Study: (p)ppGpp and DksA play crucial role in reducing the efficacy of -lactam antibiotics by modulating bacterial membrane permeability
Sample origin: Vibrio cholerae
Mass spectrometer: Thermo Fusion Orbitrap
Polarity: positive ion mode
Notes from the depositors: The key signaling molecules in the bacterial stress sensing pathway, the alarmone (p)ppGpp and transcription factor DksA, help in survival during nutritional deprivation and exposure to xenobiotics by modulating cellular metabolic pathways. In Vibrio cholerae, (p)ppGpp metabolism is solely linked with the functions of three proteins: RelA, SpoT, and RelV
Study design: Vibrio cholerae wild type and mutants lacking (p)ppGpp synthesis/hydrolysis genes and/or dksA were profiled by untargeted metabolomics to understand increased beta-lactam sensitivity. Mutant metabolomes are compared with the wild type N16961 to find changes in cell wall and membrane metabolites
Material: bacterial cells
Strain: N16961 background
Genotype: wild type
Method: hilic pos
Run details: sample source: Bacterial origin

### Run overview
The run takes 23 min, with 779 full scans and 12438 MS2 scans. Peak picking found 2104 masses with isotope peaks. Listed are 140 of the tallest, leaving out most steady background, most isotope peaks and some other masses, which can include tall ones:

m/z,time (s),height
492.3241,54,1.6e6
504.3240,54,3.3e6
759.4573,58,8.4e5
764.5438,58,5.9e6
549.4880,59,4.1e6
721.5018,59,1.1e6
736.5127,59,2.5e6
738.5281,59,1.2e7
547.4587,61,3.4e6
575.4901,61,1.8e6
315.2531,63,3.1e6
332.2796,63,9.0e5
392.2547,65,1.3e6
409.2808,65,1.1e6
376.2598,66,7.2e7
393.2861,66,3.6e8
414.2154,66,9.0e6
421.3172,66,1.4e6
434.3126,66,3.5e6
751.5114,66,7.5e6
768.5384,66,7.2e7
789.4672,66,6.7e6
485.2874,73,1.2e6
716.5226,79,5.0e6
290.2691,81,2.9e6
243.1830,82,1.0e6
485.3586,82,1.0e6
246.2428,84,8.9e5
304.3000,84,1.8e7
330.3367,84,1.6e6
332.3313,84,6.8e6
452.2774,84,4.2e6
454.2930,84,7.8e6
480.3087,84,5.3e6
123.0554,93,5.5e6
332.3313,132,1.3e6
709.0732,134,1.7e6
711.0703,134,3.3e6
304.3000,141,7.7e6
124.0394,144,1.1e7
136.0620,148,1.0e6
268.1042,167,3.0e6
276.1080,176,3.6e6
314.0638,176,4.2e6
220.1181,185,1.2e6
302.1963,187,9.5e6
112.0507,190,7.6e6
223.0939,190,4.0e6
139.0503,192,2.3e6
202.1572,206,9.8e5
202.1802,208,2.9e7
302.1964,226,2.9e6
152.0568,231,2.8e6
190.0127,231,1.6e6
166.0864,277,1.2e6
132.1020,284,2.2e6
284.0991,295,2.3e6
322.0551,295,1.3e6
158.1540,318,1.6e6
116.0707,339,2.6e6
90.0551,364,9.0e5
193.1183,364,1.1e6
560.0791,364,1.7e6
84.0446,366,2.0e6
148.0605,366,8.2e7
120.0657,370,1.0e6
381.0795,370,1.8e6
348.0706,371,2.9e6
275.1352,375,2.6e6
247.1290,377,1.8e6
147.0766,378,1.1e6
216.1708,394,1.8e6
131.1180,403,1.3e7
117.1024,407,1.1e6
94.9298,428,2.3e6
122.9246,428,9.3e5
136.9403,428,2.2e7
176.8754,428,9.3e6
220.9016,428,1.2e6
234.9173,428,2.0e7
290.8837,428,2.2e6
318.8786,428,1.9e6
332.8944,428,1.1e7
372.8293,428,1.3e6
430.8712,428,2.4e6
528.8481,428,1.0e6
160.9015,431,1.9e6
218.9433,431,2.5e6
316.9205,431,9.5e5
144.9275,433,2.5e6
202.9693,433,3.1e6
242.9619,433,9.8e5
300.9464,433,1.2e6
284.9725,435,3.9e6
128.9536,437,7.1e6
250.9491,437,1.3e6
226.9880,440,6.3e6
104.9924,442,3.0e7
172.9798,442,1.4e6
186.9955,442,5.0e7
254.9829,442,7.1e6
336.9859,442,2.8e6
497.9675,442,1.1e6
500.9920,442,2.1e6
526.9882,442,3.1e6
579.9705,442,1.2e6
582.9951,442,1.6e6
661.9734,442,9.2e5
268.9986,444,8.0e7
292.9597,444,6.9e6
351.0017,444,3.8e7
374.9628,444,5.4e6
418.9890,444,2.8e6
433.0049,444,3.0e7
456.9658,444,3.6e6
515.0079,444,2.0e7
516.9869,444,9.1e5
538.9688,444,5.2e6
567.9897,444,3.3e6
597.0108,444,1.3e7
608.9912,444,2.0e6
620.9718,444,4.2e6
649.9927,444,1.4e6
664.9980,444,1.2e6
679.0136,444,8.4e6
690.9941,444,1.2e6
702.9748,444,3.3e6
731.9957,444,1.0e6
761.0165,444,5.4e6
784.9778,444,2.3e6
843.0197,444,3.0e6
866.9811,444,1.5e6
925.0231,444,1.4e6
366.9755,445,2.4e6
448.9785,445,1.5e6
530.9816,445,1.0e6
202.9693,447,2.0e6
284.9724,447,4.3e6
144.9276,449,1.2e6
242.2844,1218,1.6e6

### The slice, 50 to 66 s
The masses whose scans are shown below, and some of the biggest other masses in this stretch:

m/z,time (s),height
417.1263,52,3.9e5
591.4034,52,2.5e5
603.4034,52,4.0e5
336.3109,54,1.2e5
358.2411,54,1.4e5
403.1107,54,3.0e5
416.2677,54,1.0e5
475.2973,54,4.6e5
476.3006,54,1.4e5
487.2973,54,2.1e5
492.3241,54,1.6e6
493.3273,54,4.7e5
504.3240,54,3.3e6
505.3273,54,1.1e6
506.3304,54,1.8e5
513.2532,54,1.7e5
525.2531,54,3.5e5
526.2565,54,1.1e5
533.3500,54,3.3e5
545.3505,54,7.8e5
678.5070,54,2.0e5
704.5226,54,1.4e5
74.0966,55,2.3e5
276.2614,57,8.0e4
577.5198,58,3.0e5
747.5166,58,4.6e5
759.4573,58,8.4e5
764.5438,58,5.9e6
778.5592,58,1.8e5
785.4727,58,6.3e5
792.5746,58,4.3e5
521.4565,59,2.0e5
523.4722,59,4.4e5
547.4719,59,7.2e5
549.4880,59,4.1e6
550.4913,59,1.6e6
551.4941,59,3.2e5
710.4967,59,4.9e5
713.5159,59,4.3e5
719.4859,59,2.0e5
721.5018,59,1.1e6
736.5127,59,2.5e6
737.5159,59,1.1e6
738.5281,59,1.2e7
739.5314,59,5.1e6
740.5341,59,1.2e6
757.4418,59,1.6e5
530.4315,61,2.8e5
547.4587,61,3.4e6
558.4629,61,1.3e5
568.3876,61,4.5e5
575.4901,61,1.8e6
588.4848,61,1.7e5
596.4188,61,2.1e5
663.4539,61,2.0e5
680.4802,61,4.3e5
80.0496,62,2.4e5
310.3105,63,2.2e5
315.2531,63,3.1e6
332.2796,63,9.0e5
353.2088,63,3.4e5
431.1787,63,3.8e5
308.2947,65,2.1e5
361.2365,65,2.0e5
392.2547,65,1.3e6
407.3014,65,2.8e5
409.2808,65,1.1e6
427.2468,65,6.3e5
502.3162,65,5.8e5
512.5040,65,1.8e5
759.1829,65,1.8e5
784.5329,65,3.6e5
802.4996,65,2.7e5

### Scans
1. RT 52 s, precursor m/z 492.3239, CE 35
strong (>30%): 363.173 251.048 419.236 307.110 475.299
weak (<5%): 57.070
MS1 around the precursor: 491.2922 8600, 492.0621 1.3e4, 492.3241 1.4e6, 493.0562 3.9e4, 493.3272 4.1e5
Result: Tentatively bis(2,4-ditert-butylphenyl) hydrogen phosphate, CC(C)(C)c1ccc(OP(=O)(O)Oc2ccc(C(C)(C)C)cc2C(C)(C)C)c(C(C)(C)C)c1 (C28H43O4P, [M+NH4]+). Estimated probability 0.64. Class: Organic phosphoric acids and derivatives.
Chance of each structure for C28H43O4P [M+NH4]+: bis(2,4-ditert-butylphenyl) hydrogen phosphate, CC(C)(C)c1ccc(OP(=O)(O)Oc2ccc(C(C)(C)C)cc2C(C)(C)C)c(C(C)(C)C)c1, p=64%; bis(2,6-ditert-butylphenyl) hydrogen phosphate, CC(C)(C)c1cccc(C(C)(C)C)c1OP(=O)(O)Oc1c(C(C)(C)C)cccc1C(C)(C)C, p=4%; bis(3,5-ditert-butylphenyl) hydrogen phosphate, CC(C)(C)c1cc(OP(=O)(O)Oc2cc(C(C)(C)C)cc(C(C)(C)C)c2)cc(C(C)(C)C)c1, p=3%; something else, p=29%
Peaks: 475.299 = C28H44O4P+ (NH3 lost); 419.236 = C24H36O4P+ (C4H11N lost); 363.173 = C20H28O4P+; 307.110 = C16H20O4P+; 251.048 = C12H12O4P+; 57.070 = C4H9+

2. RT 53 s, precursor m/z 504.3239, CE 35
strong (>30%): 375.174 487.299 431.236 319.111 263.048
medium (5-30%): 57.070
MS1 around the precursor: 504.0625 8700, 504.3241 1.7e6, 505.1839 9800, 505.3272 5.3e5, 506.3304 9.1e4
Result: Tentatively CC(C)(C)c1cc2c(c(C(C)(C)C)c1)OP(=O)(O)Oc1c(cc(C(C)(C)C)cc1C(C)(C)C)C2 (C29H43O4P, [M+NH4]+). Estimated probability 0.63.
Chance of each structure for C29H43O4P [M+NH4]+: CC(C)(C)c1cc2c(c(C(C)(C)C)c1)OP(=O)(O)Oc1c(cc(C(C)(C)C)cc1C(C)(C)C)C2, p=63%; something else, p=37%
Peaks: 487.299 = C29H44O4P+ (NH3 lost); 431.236 = C25H36O4P+ (C4H11N lost); 375.174 = C21H28O4P+; 319.111 = C17H20O4P+; 263.048 = C13H12O4P+; 57.070 = C4H9+

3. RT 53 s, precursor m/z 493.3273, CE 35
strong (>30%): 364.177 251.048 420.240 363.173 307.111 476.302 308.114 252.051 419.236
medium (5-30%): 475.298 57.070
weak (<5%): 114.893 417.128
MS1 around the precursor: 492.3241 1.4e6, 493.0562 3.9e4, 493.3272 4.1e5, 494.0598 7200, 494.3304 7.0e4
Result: The ion is C28H47NO4P+. The selected precursor is its M+1 isotope peak.

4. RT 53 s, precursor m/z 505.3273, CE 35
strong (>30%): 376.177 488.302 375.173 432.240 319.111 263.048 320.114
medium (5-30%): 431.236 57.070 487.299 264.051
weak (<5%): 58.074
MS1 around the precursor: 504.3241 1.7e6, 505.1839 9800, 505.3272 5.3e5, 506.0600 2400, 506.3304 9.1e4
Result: Ion formula probably C29H47NO4P+. The selected precursor is its M+1 isotope peak.

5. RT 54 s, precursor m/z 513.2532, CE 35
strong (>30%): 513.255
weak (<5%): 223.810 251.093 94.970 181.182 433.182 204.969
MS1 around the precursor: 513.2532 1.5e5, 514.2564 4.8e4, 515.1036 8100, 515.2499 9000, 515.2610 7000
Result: Elutes with scan 1, and together they fit one molecule, C28H43O4P, as [M+NH4]+ there and [M+K]+ here. So this ion is probably C28H43KO4P+.

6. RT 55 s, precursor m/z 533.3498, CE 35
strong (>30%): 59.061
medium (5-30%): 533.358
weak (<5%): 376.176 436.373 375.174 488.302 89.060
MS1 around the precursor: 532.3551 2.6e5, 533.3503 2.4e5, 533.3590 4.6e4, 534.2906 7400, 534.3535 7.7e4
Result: The ion is C30H50N2O4P+. This ion alone may not settle the call. Estimated probability 0.95.
Peaks: 533.358 = precursor; 59.061 = C2H7N2+

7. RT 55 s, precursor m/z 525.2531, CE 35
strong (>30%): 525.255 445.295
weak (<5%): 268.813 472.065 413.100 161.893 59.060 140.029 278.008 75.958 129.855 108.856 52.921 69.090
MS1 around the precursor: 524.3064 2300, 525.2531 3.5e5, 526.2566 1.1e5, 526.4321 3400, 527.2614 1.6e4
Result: Elutes with scan 2, and the two masses fit one molecule, C29H43O4P, as [M+NH4]+ there and [M+K]+ here. So this ion is probably C29H43KO4P+.

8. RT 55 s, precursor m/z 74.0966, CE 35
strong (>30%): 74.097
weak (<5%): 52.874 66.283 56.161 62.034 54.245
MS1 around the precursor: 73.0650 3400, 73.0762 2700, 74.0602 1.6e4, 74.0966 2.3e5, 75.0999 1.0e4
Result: Ion formula probably C4H12N+. Possibly formed in the source.

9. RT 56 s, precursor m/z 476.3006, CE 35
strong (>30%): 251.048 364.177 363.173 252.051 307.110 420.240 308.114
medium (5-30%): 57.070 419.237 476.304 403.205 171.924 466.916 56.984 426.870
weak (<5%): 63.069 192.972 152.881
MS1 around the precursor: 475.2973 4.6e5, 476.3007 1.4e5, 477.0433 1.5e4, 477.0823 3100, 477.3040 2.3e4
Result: Tentatively bis(2,4-ditert-butylphenyl) hydrogen phosphate, CC(C)(C)c1ccc(OP(=O)(O)Oc2ccc(C(C)(C)C)cc2C(C)(C)C)c(C(C)(C)C)c1 (C28H43O4P, [M+H]+). The selected precursor is its M+1 isotope peak. Estimated probability 0.54.

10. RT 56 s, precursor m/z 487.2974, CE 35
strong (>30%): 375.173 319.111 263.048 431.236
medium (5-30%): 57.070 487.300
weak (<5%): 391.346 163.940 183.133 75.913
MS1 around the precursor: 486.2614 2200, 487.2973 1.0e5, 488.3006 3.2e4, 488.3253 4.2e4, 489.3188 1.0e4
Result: Comes out with scan 2, and the two masses fit one molecule, C29H43O4P, as [M+NH4]+ there and [M+H]+ here. Tentatively CC(C)(C)c1cc2c(c(C(C)(C)C)c1)OP(=O)(O)Oc1c(cc(C(C)(C)C)cc1C(C)(C)C)C2 (C29H43O4P, [M+H]+). Estimated probability 0.54. Class: Organic phosphoric acids and derivatives.
Chance of each structure for C29H43O4P [M+H]+: CC(C)(C)c1cc2c(c(C(C)(C)C)c1)OP(=O)(O)Oc1c(cc(C(C)(C)C)cc1C(C)(C)C)C2, p=54%; CC(C)(C)c1ccc2c(C(C)(C)C)c1Cc1c(C(C)(C)C)ccc(c1C(C)(C)C)OP(=O)(O)O2, p=4%; COP1(=O)Oc2c(cc(C(C)(C)C)cc2C(C)(C)C)-c2cc(C(C)(C)C)cc(C(C)(C)C)c2O1, p=4%; CC(C)(C)c1cc2c(c(C(C)(C)C)c1)Cc1c(cc(C(C)(C)C)cc1C(C)(C)C)OP(=O)(O)O2, p=4%; something else, p=34%
Peaks: 487.300 = precursor; 431.236 = C25H36O4P+ (C4H8 lost); 375.173 = C21H28O4P+; 319.111 = C17H20O4P+; 263.048 = C13H12O4P+; 57.070 = C4H9+

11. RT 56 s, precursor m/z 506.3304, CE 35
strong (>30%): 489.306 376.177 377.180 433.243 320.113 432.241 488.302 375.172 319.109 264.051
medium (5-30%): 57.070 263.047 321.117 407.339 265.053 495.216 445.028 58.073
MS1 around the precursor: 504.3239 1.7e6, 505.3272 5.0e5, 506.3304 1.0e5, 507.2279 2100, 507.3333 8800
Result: Ion formula probably C29H47NO4P+. The selected precursor is its M+2 isotope peak.

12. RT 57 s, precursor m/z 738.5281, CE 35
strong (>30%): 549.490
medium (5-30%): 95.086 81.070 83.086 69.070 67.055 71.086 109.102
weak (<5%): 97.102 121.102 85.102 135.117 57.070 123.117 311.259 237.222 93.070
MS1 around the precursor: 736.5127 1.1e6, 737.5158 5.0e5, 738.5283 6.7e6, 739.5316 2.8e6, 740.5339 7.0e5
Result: Level 3: PG 32:1 | C38H73O10P | [M+NH4]+. Sum composition; the individual chains are not resolved.
Peaks: 549.490 = C35H65O4+; 121.102 = C9H13+; 109.102 = C8H13+; 97.102 = C7H13+; 95.086 = C7H11+; 85.102 = C6H13+; 83.086 = C6H11+; 81.070 = C6H9+; 71.086 = C5H11+; 69.070 = C5H9+; 67.055 = C5H7+

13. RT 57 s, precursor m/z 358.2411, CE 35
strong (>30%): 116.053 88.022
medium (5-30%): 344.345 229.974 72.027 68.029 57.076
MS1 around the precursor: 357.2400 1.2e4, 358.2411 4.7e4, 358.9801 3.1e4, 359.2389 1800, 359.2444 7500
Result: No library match. Formula candidates: C19H36NO3S+ 0.65. Top candidate: [M+H]+ of C19H35NO3S. Assuming C19H36NO3S+: fragment formulas: 116.053 C5H10NS+, 88.022 C3H6NS+.

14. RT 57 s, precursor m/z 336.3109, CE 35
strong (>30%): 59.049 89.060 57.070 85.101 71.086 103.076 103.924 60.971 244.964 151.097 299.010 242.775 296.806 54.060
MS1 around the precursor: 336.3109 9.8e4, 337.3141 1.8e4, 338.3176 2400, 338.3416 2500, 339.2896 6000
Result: Tentatively Triethylene Glycol Monododecyl Ether, CCCCCCCCCCCCOCCOCCOCCO or a related isomer (C18H38O4, [M+NH4]+). Estimated probability 0.54.
Peaks: 151.097 = C6H15O4+; 103.076 = C5H11O2+; 85.101 = C6H13+; 71.086 = C5H11+; 59.049 = C3H7O+; 57.070 = C4H9+

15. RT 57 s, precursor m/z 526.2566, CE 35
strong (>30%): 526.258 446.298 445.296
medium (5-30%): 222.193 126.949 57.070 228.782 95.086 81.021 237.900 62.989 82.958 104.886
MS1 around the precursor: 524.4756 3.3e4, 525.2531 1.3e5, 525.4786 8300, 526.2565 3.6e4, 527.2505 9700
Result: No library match. No confident formula. Small ions: 95.086 C7H11+, 57.070 C4H9+.

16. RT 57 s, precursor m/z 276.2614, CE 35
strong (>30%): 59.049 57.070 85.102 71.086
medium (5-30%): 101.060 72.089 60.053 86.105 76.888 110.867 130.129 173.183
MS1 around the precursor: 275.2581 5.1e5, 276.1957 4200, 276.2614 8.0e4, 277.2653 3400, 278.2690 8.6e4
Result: Ion C16H35O3+, likely [M+H]+ of C16H34O3; structure open. The selected precursor is its M+1 isotope peak. Estimated probability 0.90.

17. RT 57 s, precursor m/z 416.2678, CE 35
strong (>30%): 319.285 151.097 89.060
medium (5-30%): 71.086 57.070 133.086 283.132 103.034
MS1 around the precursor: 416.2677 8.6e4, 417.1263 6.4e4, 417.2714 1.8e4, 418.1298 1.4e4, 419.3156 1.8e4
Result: Tentatively 2-[2-(2-dodecoxyethoxy)ethoxy]ethyl hydrogen sulfate, CCCCCCCCCCCCOCCOCCOCCOS(=O)(=O)O or a related isomer (C18H38O7S, [M+NH4]+). Estimated probability 0.67. Class: Organic sulfuric acids and derivatives.
Peaks: 319.285 = C18H39O4+ (H3NO3S lost); 151.097 = C6H15O4+; 133.086 = C6H13O3+; 89.060 = C4H9O2+; 71.086 = C5H11+; 57.070 = C4H9+

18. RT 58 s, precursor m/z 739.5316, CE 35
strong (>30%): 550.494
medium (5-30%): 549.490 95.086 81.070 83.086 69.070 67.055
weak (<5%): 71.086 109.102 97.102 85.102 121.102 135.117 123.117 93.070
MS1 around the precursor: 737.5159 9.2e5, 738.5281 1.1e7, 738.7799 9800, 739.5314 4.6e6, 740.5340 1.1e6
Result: The ion is C38H77NO10P+. The selected precursor is its M+1 isotope peak.

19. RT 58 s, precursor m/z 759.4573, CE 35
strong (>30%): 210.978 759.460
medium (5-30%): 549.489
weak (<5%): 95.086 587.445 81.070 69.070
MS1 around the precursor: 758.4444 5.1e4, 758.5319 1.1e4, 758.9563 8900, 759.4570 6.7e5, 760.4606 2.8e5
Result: Elutes with scan 12, and the two masses fit one molecule, C38H73O10P, as [M+NH4]+ there and [M+K]+ here. So this ion is probably C38H73KO10P+.
Peaks: 759.460 = precursor; 549.489 = C35H65O4+; 210.978 = C3H9KO6P+

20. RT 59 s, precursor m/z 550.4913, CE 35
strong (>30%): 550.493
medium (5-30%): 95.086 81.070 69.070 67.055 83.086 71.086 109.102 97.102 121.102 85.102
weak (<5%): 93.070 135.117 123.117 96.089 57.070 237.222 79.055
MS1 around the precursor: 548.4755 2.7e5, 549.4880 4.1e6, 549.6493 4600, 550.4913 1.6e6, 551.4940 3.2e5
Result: Ion formula probably C35H65O4+.

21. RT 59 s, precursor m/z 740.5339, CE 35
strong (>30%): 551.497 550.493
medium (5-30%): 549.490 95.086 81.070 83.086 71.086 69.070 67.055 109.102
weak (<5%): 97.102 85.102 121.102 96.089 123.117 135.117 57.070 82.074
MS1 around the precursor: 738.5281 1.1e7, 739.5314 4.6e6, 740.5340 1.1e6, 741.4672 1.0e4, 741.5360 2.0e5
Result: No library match. No confident formula. Small ions: 109.102 C8H13+, 95.086 C7H11+, 83.086 C6H11+, 81.070 C6H9+, 71.086 C5H11+, 69.070 C5H9+, 67.055 C5H7+.

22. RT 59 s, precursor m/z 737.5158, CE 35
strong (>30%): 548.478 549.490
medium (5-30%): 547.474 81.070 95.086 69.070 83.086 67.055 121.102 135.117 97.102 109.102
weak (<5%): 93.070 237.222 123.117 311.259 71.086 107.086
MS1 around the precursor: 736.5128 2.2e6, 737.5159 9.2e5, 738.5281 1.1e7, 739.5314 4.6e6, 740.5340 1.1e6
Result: The ion is C38H75NO10P+. Estimated probability 0.97. Class: Glycerophospholipids. The selected precursor is its M+1 isotope peak.

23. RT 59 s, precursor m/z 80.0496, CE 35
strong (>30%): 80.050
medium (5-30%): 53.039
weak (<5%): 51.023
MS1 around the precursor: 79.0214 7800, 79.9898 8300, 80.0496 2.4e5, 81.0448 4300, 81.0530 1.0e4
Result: The ion is C5H6N+. Estimated probability 0.99.
Peaks: 80.050 = precursor; 53.039 = C4H5+ (HCN lost); 51.023 = C4H3+ (CH3N lost)

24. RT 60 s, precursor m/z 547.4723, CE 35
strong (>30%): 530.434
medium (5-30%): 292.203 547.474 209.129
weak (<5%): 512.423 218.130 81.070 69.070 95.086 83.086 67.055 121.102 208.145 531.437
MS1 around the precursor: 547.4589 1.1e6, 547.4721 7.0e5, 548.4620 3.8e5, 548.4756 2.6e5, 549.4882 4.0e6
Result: The ion is C35H63O4+. A better scan would help confirm this. The spectrum may be mixed.

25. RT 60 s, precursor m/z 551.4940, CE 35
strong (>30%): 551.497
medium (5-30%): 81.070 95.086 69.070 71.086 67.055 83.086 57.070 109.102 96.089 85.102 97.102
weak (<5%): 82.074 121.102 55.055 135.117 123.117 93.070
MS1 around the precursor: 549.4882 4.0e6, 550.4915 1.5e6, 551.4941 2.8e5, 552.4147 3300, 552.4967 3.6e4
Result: Ion formula probably C35H65O4+. The selected precursor is its M+2 isotope peak. Estimated probability 0.50.

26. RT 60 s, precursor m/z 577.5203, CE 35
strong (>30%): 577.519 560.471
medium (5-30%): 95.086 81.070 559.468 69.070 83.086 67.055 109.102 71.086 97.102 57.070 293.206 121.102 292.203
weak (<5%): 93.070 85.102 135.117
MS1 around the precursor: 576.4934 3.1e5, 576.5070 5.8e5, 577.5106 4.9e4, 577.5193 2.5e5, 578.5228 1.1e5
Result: Ion formula probably C37H69O4+. Estimated probability 0.79. Class: Glycerolipids.
Peaks: 577.519 = precursor; 135.117 = C10H15+; 121.102 = C9H13+; 109.102 = C8H13+; 97.102 = C7H13+; 95.086 = C7H11+; 93.070 = C7H9+; 85.102 = C6H13+; 83.086 = C6H11+; 81.070 = C6H9+; 71.086 = C5H11+; 69.070 = C5H9+; 67.055 = C5H7+; 57.070 = C4H9+

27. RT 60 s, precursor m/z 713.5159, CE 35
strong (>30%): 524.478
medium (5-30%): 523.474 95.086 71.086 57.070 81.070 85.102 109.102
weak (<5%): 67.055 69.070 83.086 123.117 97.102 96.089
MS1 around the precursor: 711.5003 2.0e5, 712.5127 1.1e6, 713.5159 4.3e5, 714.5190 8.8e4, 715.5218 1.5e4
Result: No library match. No confident formula. Small ions: 109.102 C8H13+, 95.086 C7H11+, 85.102 C6H13+, 81.070 C6H9+, 71.086 C5H11+, 57.070 C4H9+.

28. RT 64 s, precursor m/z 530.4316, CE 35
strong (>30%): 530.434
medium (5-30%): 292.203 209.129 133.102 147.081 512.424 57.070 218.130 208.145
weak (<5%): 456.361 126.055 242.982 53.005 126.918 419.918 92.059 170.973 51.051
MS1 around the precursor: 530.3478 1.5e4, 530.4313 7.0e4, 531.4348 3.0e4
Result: The ion is best explained as C32H56N3O3+.
Peaks: 530.434 = precursor; 512.424 = C32H54N3O2+ (H2O lost); 456.361 = C28H46N3O2+ (C4H10O lost); 292.203 = C16H26N3O2+; 218.130 = C12H16N3O+; 209.129 = C11H17N2O2+; 208.145 = C11H18N3O+; 147.081 = C10H11O+; 133.102 = C10H13+; 126.055 = C6H8NO2+; 57.070 = C4H9+

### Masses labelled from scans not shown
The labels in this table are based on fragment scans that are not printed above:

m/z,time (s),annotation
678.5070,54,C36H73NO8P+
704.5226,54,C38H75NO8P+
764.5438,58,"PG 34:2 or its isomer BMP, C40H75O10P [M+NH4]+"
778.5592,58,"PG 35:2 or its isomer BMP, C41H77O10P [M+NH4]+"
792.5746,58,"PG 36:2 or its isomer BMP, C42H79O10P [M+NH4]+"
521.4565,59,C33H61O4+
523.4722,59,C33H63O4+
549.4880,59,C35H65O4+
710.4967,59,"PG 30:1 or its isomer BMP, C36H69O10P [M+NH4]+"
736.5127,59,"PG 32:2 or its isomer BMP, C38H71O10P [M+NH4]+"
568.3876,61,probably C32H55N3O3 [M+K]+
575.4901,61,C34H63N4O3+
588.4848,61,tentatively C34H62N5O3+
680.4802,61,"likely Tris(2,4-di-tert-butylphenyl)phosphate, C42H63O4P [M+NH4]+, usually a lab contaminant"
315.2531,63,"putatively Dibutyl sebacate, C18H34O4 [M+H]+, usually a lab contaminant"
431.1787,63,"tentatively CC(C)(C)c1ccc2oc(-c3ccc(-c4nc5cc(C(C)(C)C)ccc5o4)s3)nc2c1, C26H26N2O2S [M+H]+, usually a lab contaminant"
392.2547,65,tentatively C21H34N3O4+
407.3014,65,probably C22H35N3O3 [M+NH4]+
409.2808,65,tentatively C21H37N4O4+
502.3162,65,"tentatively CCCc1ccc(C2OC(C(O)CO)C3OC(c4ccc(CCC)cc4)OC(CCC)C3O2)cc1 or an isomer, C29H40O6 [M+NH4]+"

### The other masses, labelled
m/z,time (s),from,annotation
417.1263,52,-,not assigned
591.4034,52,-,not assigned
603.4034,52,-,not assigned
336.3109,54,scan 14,"tentatively Triethylene Glycol Monododecyl Ether or an isomer, C18H38O4 [M+NH4]+, usually a lab contaminant"
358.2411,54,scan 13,not assigned
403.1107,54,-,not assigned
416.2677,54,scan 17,"tentatively 2-[2-(2-dodecoxyethoxy)ethoxy]ethyl hydrogen sulfate or an isomer, C18H38O7S [M+NH4]+, usually a lab contaminant"
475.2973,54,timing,"probably [M+H]+ of the molecule that gives 492.3241 (C28H43O4P), usually a lab contaminant"
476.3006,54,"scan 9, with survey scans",probably an isotope peak of 475.2973
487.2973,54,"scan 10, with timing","probably [M+H]+ of the molecule that gives 504.3240 (C29H43O4P), usually a lab contaminant"
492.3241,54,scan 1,"tentatively bis(2,4-ditert-butylphenyl) hydrogen phosphate, C28H43O4P [M+NH4]+, usually a lab contaminant"
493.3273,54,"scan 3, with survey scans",probably an isotope peak of 492.3241
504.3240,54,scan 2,"tentatively CC(C)(C)c1cc2c(c(C(C)(C)C)c1)OP(=O)(O)Oc1c(cc(C(C)(C)C)cc1C(C)(C)C)C2, C29H43O4P [M+NH4]+, usually a lab contaminant"
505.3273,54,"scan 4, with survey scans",probably an isotope peak of 504.3240
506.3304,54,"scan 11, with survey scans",probably an isotope peak of 504.3240
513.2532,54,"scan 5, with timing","probably [M+K]+ of the molecule that gives 492.3241 (C28H43O4P), usually a lab contaminant"
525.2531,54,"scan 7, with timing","probably [M+K]+ of the molecule that gives 504.3240 (C29H43O4P), usually a lab contaminant"
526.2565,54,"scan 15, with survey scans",probably an isotope peak of 525.2531
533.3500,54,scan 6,probably C30H50N2O4P+
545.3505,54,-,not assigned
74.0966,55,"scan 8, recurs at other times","tentatively C4H12N+ (perhaps background, or a peak's tail)"
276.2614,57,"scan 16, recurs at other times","perhaps an isotope peak of C16H35O3+ (perhaps background, or a peak's tail)"
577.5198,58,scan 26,tentatively C37H69O4+
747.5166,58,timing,probably [M+H]+ of the molecule that gives 764.5438 (PG 34:2 or its isomer BMP)
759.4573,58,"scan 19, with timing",probably [M+K]+ of the molecule that gives 738.5281 (PG 32:1 or its isomer BMP)
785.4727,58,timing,probably [M+K]+ of the molecule that gives 764.5438 (PG 34:2 or its isomer BMP)
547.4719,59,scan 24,probably C35H63O4+ (the spectrum may be mixed)
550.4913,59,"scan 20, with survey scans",probably an isotope peak of 549.4880
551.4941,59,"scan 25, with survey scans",probably an isotope peak of 549.4880
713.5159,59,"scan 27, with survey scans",probably an isotope peak of 712.5125
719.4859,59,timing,probably [M+H]+ of the molecule that gives 736.5127 (PG 32:2 or its isomer BMP)
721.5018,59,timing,probably [M+H]+ of the molecule that gives 738.5281 (PG 32:1 or its isomer BMP)
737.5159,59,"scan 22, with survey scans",probably an isotope peak of 736.5127
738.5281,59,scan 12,"PG 32:1 or its isomer BMP, C38H73O10P [M+NH4]+"
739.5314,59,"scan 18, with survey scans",probably an isotope peak of 738.5281
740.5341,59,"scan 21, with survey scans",probably an isotope peak of 738.5281
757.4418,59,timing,probably [M+K]+ of the molecule that gives 736.5127 (PG 32:2 or its isomer BMP)
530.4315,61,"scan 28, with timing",probably [M+H]+ of the molecule that gives 568.3876 (C32H55N3O3)
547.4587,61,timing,probably [M+NH4]+ of the molecule that gives 568.3876 (C32H55N3O3)
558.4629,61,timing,probably [M+H]+ of the molecule that gives 575.4901 (C34H59N3O3)
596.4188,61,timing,probably [M+K]+ of the molecule that gives 575.4901 (C34H59N3O3)
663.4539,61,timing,"probably [M+H]+ of the molecule that gives 680.4802 (likely Tris(2,4-di-tert-butylphenyl)phosphate), usually a lab contaminant"
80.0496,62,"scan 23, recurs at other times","C5H6N+ (perhaps background, or a peak's tail)"
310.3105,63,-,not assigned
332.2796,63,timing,"probably [M+NH4]+ of the molecule that gives 315.2531 (putatively Dibutyl sebacate), usually a lab contaminant"
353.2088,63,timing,"probably [M+K]+ of the molecule that gives 315.2531 (putatively Dibutyl sebacate), usually a lab contaminant"
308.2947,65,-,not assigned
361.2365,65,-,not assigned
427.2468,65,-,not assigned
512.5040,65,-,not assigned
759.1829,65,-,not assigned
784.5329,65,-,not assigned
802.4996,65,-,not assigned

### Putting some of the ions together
- At 54 s, 3 masses probably come from one molecule, tentatively CC(C)(C)c1cc2c(c(C(C)(C)C)c1)OP(=O)(O)Oc1c(cc(C(C)(C)C)cc1C(C)(C)C)C2 (C29H43O4P), usually a lab contaminant: 504.3240 [M+NH4]+, 487.2973 [M+H]+ and 525.2531 [M+K]+.
- At 54 s, 3 masses probably come from one molecule, tentatively bis(2,4-ditert-butylphenyl) hydrogen phosphate (C28H43O4P), usually a lab contaminant: 492.3241 [M+NH4]+, 475.2973 [M+H]+ and 513.2532 [M+K]+.
- At 58 s, 3 masses probably come from one molecule, PG 34:2 or its isomer BMP (C40H75O10P): 764.5438 [M+NH4]+, 747.5166 [M+H]+ and 785.4727 [M+K]+.
- At 59 s, 3 masses probably come from one molecule, PG 32:1 or its isomer BMP (C38H73O10P): 738.5281 [M+NH4]+, 721.5018 [M+H]+ and 759.4573 [M+K]+.
- At 59 s, 3 masses probably come from one molecule, PG 32:2 or its isomer BMP (C38H71O10P): 736.5127 [M+NH4]+, 719.4859 [M+H]+ and 757.4418 [M+K]+.
- At 61 s, 2 masses probably come from one molecule, likely Tris(2,4-di-tert-butylphenyl)phosphate (C42H63O4P), usually a lab contaminant: 680.4802 [M+NH4]+ and 663.4539 [M+H]+.
- At 61 s, 3 masses probably come from one molecule, C32H55N3O3: 568.3876 [M+K]+, 530.4315 [M+H]+ and 547.4587 [M+NH4]+.
- At 61 s, 3 masses probably come from one molecule, C34H59N3O3: 575.4901 [M+NH4]+, 558.4629 [M+H]+ and 596.4188 [M+K]+.
- At 63 s, 3 masses probably come from one molecule, putatively Dibutyl sebacate (C18H34O4), usually a lab contaminant: 315.2531 [M+H]+, 332.2796 [M+NH4]+ and 353.2088 [M+K]+.